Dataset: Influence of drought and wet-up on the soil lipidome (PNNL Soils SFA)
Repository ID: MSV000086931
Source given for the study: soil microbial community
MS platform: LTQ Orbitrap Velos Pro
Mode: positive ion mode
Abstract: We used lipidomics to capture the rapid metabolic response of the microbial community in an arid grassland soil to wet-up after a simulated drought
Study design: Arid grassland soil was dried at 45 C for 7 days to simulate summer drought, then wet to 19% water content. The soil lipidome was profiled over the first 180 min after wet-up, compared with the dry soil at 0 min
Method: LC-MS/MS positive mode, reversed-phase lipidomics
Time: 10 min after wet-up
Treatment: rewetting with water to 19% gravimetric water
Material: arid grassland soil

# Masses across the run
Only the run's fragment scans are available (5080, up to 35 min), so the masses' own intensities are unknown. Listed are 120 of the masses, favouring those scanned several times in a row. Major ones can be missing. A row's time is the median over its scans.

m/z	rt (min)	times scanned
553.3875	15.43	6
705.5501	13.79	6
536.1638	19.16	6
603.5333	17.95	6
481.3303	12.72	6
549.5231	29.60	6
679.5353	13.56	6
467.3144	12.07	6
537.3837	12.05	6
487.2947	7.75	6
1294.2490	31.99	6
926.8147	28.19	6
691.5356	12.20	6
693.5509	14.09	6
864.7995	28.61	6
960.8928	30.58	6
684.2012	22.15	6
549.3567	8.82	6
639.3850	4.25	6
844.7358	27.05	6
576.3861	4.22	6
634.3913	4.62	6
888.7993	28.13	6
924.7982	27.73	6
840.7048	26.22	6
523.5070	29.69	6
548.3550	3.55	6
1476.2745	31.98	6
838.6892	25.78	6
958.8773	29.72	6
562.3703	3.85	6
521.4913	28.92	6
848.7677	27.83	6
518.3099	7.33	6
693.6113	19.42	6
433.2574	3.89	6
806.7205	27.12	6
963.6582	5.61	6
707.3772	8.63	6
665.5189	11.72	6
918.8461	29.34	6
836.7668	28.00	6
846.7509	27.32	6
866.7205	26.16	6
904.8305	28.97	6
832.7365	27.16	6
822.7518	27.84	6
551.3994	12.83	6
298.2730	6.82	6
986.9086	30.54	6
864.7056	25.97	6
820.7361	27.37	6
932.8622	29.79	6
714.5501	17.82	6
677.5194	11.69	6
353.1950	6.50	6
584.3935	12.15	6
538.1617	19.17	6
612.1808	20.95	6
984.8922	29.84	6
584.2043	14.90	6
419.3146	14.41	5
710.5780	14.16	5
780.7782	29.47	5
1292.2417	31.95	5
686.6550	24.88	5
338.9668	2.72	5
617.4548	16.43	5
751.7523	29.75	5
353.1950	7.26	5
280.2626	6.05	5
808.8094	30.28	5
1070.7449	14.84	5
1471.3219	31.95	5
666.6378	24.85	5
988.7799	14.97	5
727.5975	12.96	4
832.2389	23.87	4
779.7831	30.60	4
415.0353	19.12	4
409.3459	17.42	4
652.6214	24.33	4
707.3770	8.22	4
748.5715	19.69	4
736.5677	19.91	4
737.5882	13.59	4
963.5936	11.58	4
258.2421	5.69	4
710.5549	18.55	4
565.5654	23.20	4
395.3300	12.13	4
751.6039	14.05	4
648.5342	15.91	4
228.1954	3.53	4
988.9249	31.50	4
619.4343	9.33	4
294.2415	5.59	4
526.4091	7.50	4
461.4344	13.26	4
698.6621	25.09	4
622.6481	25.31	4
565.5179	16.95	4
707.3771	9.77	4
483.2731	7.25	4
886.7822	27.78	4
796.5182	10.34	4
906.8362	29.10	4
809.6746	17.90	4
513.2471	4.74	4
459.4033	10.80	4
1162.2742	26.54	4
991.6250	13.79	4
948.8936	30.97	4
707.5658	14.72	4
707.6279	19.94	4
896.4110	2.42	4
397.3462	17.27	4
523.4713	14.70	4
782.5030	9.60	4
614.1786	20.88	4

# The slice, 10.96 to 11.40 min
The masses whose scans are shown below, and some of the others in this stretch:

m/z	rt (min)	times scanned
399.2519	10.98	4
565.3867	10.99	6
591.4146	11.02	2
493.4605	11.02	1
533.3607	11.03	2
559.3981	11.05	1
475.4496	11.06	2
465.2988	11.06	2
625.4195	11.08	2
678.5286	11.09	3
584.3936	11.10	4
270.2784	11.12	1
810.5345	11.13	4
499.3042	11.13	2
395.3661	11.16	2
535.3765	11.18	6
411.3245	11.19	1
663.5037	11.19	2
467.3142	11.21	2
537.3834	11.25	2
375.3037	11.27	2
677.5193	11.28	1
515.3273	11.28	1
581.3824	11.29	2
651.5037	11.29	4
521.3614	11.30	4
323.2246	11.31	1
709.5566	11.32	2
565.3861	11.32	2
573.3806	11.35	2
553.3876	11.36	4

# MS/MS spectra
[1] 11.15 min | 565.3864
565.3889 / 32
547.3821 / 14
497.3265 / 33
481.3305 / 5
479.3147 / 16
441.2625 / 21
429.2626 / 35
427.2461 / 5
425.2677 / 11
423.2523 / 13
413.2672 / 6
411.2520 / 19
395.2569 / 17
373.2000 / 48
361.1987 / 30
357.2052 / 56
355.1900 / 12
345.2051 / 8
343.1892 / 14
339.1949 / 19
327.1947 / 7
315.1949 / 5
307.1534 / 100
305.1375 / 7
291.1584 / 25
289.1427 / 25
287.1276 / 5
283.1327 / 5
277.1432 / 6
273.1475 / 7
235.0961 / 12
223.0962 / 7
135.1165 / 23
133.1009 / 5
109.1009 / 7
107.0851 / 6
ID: Likely formula C36H52O5 ([M+H]+, ion C36H53O5+). Class: Prenol lipids.
Peak formulas, by exact mass: m/z 107.0851 C8H11+; m/z 109.1009 C8H13+; m/z 133.1009 C10H13+; m/z 135.1165 C10H15+; m/z 223.0962 C12H15O4+; m/z 235.0961 C13H15O4+; m/z 273.1475 C17H21O3+; m/z 277.1432 C16H21O4+; m/z 283.1327 C18H19O3+; m/z 287.1276 C17H19O4+; m/z 289.1427 C17H21O4+; m/z 291.1584 C17H23O4+; m/z 305.1375 C17H21O5+; m/z 307.1534 C17H23O5+; m/z 315.1949 C20H27O3+; m/z 327.1947 C21H27O3+; m/z 339.1949 C22H27O3+; m/z 343.1892 C21H27O4+; m/z 345.2051 C21H29O4+; m/z 355.1900 C22H27O4+; m/z 357.2052 C22H29O4+; m/z 361.1987 C21H29O5+; m/z 373.2000 C22H29O5+; m/z 395.2569 C26H35O3+; m/z 411.2520 C26H35O4+; m/z 413.2672 C26H37O4+; m/z 423.2523 C27H35O4+; m/z 425.2677 C27H37O4+; m/z 427.2461 C26H35O5+; m/z 429.2626 C26H37O5+; m/z 441.2625 C27H37O5+; m/z 479.3147 C31H43O4+ (loss of C5H10O); m/z 481.3305 C31H45O4+ (loss of C5H8O); m/z 497.3265 C31H45O5+ (loss of C5H8); m/z 565.3889 C36H53O5+ precursor
Possible structures for C36H52O5 [M+H]+ (probability): 0.10 CCC(C)C(=O)C12C(=O)C3=C(OC(C)(C)C4OC34)C(CC=C(C)C)(CC(CC=C(C)C)C1(C)CCC=C(C)C)C2=O (in silico); 0.04 CCC(C)C(=O)C12C(=O)C3(CC=C(C)CCC=C(C)C)CC(C(C4OC4(C)C)C(CC=C(C)C)(C3=O)C1=O)C2(C)C; 0.86 something else

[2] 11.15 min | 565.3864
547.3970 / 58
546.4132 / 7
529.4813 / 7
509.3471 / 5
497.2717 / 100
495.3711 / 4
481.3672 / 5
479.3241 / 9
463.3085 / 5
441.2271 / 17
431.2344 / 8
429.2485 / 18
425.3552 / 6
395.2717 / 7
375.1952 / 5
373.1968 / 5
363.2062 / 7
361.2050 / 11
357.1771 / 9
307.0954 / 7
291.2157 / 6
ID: Ion formula probably C36H53O5+. A better scan would help confirm this. Much of the strong signal is not assigned to this ion.

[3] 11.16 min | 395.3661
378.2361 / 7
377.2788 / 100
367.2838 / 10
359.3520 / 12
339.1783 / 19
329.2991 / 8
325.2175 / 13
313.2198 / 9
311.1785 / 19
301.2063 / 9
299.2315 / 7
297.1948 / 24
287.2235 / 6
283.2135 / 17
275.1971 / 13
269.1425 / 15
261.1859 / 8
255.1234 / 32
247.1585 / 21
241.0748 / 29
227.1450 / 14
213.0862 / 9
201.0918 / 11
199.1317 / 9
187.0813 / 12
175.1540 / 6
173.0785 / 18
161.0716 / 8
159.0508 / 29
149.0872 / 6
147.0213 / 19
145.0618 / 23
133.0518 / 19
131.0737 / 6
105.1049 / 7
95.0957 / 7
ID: Ion formula probably C29H47+. A better scan would help confirm this. Much of the strong signal is not assigned to this ion.

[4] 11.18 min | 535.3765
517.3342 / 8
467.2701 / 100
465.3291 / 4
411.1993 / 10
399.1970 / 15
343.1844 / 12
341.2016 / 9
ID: Ion formula probably C35H51O4+. A better scan would help confirm this. Much of the strong signal is not assigned to this ion.

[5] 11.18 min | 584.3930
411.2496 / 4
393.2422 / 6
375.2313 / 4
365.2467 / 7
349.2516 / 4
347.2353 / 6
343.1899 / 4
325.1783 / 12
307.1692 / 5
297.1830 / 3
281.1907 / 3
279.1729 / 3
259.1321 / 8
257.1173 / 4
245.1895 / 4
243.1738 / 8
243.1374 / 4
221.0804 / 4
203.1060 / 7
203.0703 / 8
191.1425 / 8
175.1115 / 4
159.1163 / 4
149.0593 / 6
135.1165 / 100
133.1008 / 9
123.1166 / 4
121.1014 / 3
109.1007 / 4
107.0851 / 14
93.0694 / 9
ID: Ion formula probably C35H54NO6+. This ion alone may not settle the call.
Peak formulas, by exact mass: m/z 93.0694 C7H9+; m/z 107.0851 C8H11+; m/z 109.1007 C8H13+; m/z 123.1166 C9H15+; m/z 133.1008 C10H13+; m/z 135.1165 C10H15+; m/z 149.0593 C9H9O2+; m/z 159.1163 C12H15+; m/z 175.1115 C12H15O+; m/z 191.1425 C13H19O+; m/z 203.0703 C12H11O3+; m/z 203.1060 C13H15O2+; m/z 243.1738 C17H23O+; m/z 259.1321 C16H19O3+; m/z 307.1692 C21H23O2+; m/z 325.1783 C21H25O3+; m/z 343.1899 C21H27O4+; m/z 347.2353 C25H31O+; m/z 365.2467 C25H33O2+; m/z 393.2422 C26H33O3+

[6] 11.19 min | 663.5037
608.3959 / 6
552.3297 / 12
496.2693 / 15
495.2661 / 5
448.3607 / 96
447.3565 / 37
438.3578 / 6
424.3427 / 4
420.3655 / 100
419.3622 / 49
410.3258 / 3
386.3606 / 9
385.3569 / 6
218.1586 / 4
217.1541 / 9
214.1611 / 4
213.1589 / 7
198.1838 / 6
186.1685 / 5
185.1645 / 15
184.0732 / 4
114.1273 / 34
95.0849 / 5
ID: By mass alone: 114.1273 C7H16N+, 95.0849 C7H11+. Ranked ion formulas (unconfirmed): C37H67N4O6+ 0.35. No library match.

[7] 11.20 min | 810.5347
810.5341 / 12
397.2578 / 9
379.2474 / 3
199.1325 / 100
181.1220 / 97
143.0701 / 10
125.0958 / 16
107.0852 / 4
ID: Tentatively CCC1CC2CCC(O2)C(C)C(=O)OC(C(C)C)CC2CCC(O2)C(C)C(=O)OC(CC)CC2CCC(O2)C(C)C(=O)OC(C)CC2CCC(O2)C(C)C(=O)O1 or a related isomer (C44H72O12, [M+NH4]+).
Peak formulas, by exact mass: m/z 107.0852 C8H11+; m/z 125.0958 C8H13O+; m/z 143.0701 C7H11O3+; m/z 181.1220 C11H17O2+; m/z 199.1325 C11H19O3+; m/z 397.2578 C22H37O6+; m/z 810.5341 C44H76NO12+ precursor

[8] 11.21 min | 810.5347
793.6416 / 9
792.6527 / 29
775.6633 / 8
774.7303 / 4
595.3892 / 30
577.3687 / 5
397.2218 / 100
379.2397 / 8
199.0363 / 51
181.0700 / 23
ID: The ion is C44H76NO12+. A better scan would help confirm this.
Peak formulas, by exact mass: m/z 181.0700 C6H13O6+; m/z 379.2397 C29H31+; m/z 397.2218 C21H33O7+

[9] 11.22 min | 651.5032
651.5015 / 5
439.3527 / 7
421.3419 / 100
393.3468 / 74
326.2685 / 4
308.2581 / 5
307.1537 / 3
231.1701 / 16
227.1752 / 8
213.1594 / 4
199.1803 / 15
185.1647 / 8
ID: Ion formula probably C36H67N4O6+.
Peak formulas, by exact mass: m/z 185.1647 C10H21N2O+; m/z 199.1803 C11H23N2O+; m/z 213.1594 C11H21N2O2+; m/z 227.1752 C12H23N2O2+; m/z 231.1701 C11H23N2O3+; m/z 308.2581 C19H34NO2+; m/z 393.3468 C24H45N2O2+; m/z 421.3419 C25H45N2O3+; m/z 439.3527 C25H47N2O4+; m/z 651.5015 C36H67N4O6+ precursor

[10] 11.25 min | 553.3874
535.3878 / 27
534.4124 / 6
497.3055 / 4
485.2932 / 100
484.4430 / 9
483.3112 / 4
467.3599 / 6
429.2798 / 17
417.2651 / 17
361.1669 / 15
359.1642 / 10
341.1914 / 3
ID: The ion is C35H53O5+. A better scan would help confirm this. Much of the strong signal is not assigned to this ion.

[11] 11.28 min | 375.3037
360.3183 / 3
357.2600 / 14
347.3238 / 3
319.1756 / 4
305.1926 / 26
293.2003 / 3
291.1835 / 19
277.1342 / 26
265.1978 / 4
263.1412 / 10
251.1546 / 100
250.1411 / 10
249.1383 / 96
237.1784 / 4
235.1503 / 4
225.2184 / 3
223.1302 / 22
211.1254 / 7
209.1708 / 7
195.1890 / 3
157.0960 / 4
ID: The ion is C28H39+. A better scan would help confirm this. Much of the strong signal is not assigned to this ion.

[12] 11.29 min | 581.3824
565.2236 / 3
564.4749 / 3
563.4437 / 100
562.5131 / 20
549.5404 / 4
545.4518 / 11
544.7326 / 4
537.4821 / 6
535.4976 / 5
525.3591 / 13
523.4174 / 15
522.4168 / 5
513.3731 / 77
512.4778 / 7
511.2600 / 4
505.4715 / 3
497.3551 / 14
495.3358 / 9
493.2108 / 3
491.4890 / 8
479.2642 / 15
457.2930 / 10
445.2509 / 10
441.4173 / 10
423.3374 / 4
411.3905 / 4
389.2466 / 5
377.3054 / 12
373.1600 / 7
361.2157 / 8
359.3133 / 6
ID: Ion formula probably C36H53O6+. A better scan would help confirm this. Much of the strong signal is not assigned to this ion.

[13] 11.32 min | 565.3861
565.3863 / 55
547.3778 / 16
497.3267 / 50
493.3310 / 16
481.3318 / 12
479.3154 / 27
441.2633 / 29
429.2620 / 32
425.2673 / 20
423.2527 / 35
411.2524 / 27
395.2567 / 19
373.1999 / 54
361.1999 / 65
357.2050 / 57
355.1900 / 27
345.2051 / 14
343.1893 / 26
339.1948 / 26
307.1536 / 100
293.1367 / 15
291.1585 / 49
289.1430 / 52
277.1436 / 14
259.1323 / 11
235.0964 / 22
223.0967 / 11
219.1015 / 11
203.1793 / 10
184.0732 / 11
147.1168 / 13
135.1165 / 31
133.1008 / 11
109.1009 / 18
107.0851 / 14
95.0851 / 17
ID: Likely formula C36H52O5 ([M+H]+, ion C36H53O5+). Class: Prenol lipids.
Peak formulas, by exact mass: m/z 95.0851 C7H11+; m/z 107.0851 C8H11+; m/z 109.1009 C8H13+; m/z 133.1008 C10H13+; m/z 135.1165 C10H15+; m/z 147.1168 C11H15+; m/z 203.1793 C15H23+; m/z 219.1015 C13H15O3+; m/z 223.0967 C12H15O4+; m/z 235.0964 C13H15O4+; m/z 259.1323 C16H19O3+; m/z 277.1436 C16H21O4+; m/z 289.1430 C17H21O4+; m/z 291.1585 C17H23O4+; m/z 293.1367 C16H21O5+; m/z 307.1536 C17H23O5+; m/z 339.1948 C22H27O3+; m/z 343.1893 C21H27O4+; m/z 345.2051 C21H29O4+; m/z 355.1900 C22H27O4+; m/z 357.2050 C22H29O4+; m/z 361.1999 C21H29O5+; m/z 373.1999 C22H29O5+; m/z 395.2567 C26H35O3+; m/z 411.2524 C26H35O4+; m/z 423.2527 C27H35O4+; m/z 425.2673 C27H37O4+; m/z 429.2620 C26H37O5+; m/z 441.2633 C27H37O5+; m/z 479.3154 C31H43O4+ (loss of C5H10O); m/z 481.3318 C31H45O4+ (loss of C5H8O); m/z 493.3310 C32H45O4+ (loss of C4H8O); m/z 497.3267 C31H45O5+ (loss of C5H8); m/z 547.3778 C36H51O4+ (loss of H2O); m/z 565.3863 C36H53O5+ precursor
Possible structures for C36H52O5 [M+H]+ (probability): 0.10 CCC(C)C(=O)C12C(=O)C3=C(OC(C)(C)C4OC34)C(CC=C(C)C)(CC(CC=C(C)C)C1(C)CCC=C(C)C)C2=O (in silico); 0.04 CCC(C)C(=O)C12C(=O)C3(CC=C(C)CCC=C(C)C)CC(C(C4OC4(C)C)C(CC=C(C)C)(C3=O)C1=O)C2(C)C; 0.86 something else

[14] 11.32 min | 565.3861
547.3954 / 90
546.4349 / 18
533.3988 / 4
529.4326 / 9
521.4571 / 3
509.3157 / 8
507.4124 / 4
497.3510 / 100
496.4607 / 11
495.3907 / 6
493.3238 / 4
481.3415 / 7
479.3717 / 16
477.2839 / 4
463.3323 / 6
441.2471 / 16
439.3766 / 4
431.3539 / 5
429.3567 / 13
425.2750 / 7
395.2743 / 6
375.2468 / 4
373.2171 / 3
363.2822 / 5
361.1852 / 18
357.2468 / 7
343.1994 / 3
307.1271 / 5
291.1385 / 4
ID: Ion formula probably C36H53O5+. A better scan would help confirm this. Much of the strong signal is not assigned to this ion.

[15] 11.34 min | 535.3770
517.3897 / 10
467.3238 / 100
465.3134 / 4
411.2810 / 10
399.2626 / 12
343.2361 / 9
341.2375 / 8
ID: Ion formula probably C35H51O4+. A better scan would help confirm this. Much of the strong signal is not assigned to this ion.

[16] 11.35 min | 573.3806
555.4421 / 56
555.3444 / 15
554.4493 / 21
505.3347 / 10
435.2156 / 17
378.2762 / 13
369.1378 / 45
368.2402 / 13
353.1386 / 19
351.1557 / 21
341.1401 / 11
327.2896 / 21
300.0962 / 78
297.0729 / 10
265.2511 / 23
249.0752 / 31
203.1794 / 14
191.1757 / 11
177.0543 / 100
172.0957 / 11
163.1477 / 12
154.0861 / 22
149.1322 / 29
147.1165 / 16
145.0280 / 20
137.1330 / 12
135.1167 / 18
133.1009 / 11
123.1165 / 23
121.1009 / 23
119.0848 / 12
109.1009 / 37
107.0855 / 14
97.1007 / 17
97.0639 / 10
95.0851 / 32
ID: By mass alone: 163.1477 C12H19+, 154.0861 C8H12NO2+, 149.1322 C11H17+, 147.1165 C11H15+, 135.1167 C10H15+, 133.1009 C10H13+, 123.1165 C9H15+, 121.1009 C9H13+, 119.0848 C9H11+, 109.1009 C8H13+, 107.0855 C8H11+, 97.1007 C7H13+, 95.0851 C7H11+. No confident formula. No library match.

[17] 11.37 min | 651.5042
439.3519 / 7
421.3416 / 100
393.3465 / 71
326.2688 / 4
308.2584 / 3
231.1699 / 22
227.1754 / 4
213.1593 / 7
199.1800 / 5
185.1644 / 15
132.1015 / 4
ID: Ion formula probably C36H67N4O6+.
Peak formulas, by exact mass: m/z 185.1644 C10H21N2O+; m/z 199.1800 C11H23N2O+; m/z 213.1593 C11H21N2O2+; m/z 231.1699 C11H23N2O3+; m/z 326.2688 C19H36NO3+; m/z 393.3465 C24H45N2O2+; m/z 421.3416 C25H45N2O3+; m/z 439.3519 C25H47N2O4+

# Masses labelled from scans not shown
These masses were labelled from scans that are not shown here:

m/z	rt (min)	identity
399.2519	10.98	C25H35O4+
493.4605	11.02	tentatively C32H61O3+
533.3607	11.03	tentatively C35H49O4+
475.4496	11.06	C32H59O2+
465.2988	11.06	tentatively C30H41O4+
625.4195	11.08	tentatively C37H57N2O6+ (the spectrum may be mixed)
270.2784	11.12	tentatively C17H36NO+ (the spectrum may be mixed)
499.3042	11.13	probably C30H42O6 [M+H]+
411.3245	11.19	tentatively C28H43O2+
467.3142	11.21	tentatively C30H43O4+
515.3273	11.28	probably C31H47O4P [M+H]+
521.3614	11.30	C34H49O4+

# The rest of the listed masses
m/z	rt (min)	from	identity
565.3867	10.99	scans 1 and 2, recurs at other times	probably C36H52O5 [M+H]+ (perhaps background, or a peak's tail)
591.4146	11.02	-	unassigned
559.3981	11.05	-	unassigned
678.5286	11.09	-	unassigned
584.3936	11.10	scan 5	tentatively C35H54NO6+
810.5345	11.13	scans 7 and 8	tentatively CCC1CC2CCC(O2)C(C)C(=O)OC(C(C)C)CC2CCC(O2)C(C)C(=O)OC(CC)CC2CCC(O2)C(C)C(=O)OC(C)CC2CCC(O2)C(C)C(=O)O1 or an isomer, C44H72O12 [M+NH4]+
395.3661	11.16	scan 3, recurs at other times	tentatively C29H47+ (the spectrum may be mixed) (perhaps background, or a peak's tail)
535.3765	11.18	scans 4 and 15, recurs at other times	tentatively C35H51O4+ (the spectrum may be mixed) (perhaps background, or a peak's tail)
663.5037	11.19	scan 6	unassigned
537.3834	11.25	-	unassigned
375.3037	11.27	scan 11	probably C28H39+ (the spectrum may be mixed)
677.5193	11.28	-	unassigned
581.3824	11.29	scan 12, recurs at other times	tentatively C36H53O6+ (the spectrum may be mixed) (perhaps background, or a peak's tail)
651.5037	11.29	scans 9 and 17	tentatively C36H67N4O6+
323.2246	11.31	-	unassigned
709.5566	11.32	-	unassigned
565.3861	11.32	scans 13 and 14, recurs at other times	probably C36H52O5 [M+H]+ (perhaps background, or a peak's tail)
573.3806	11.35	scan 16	unassigned
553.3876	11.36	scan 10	probably C35H53O5+ (the spectrum may be mixed)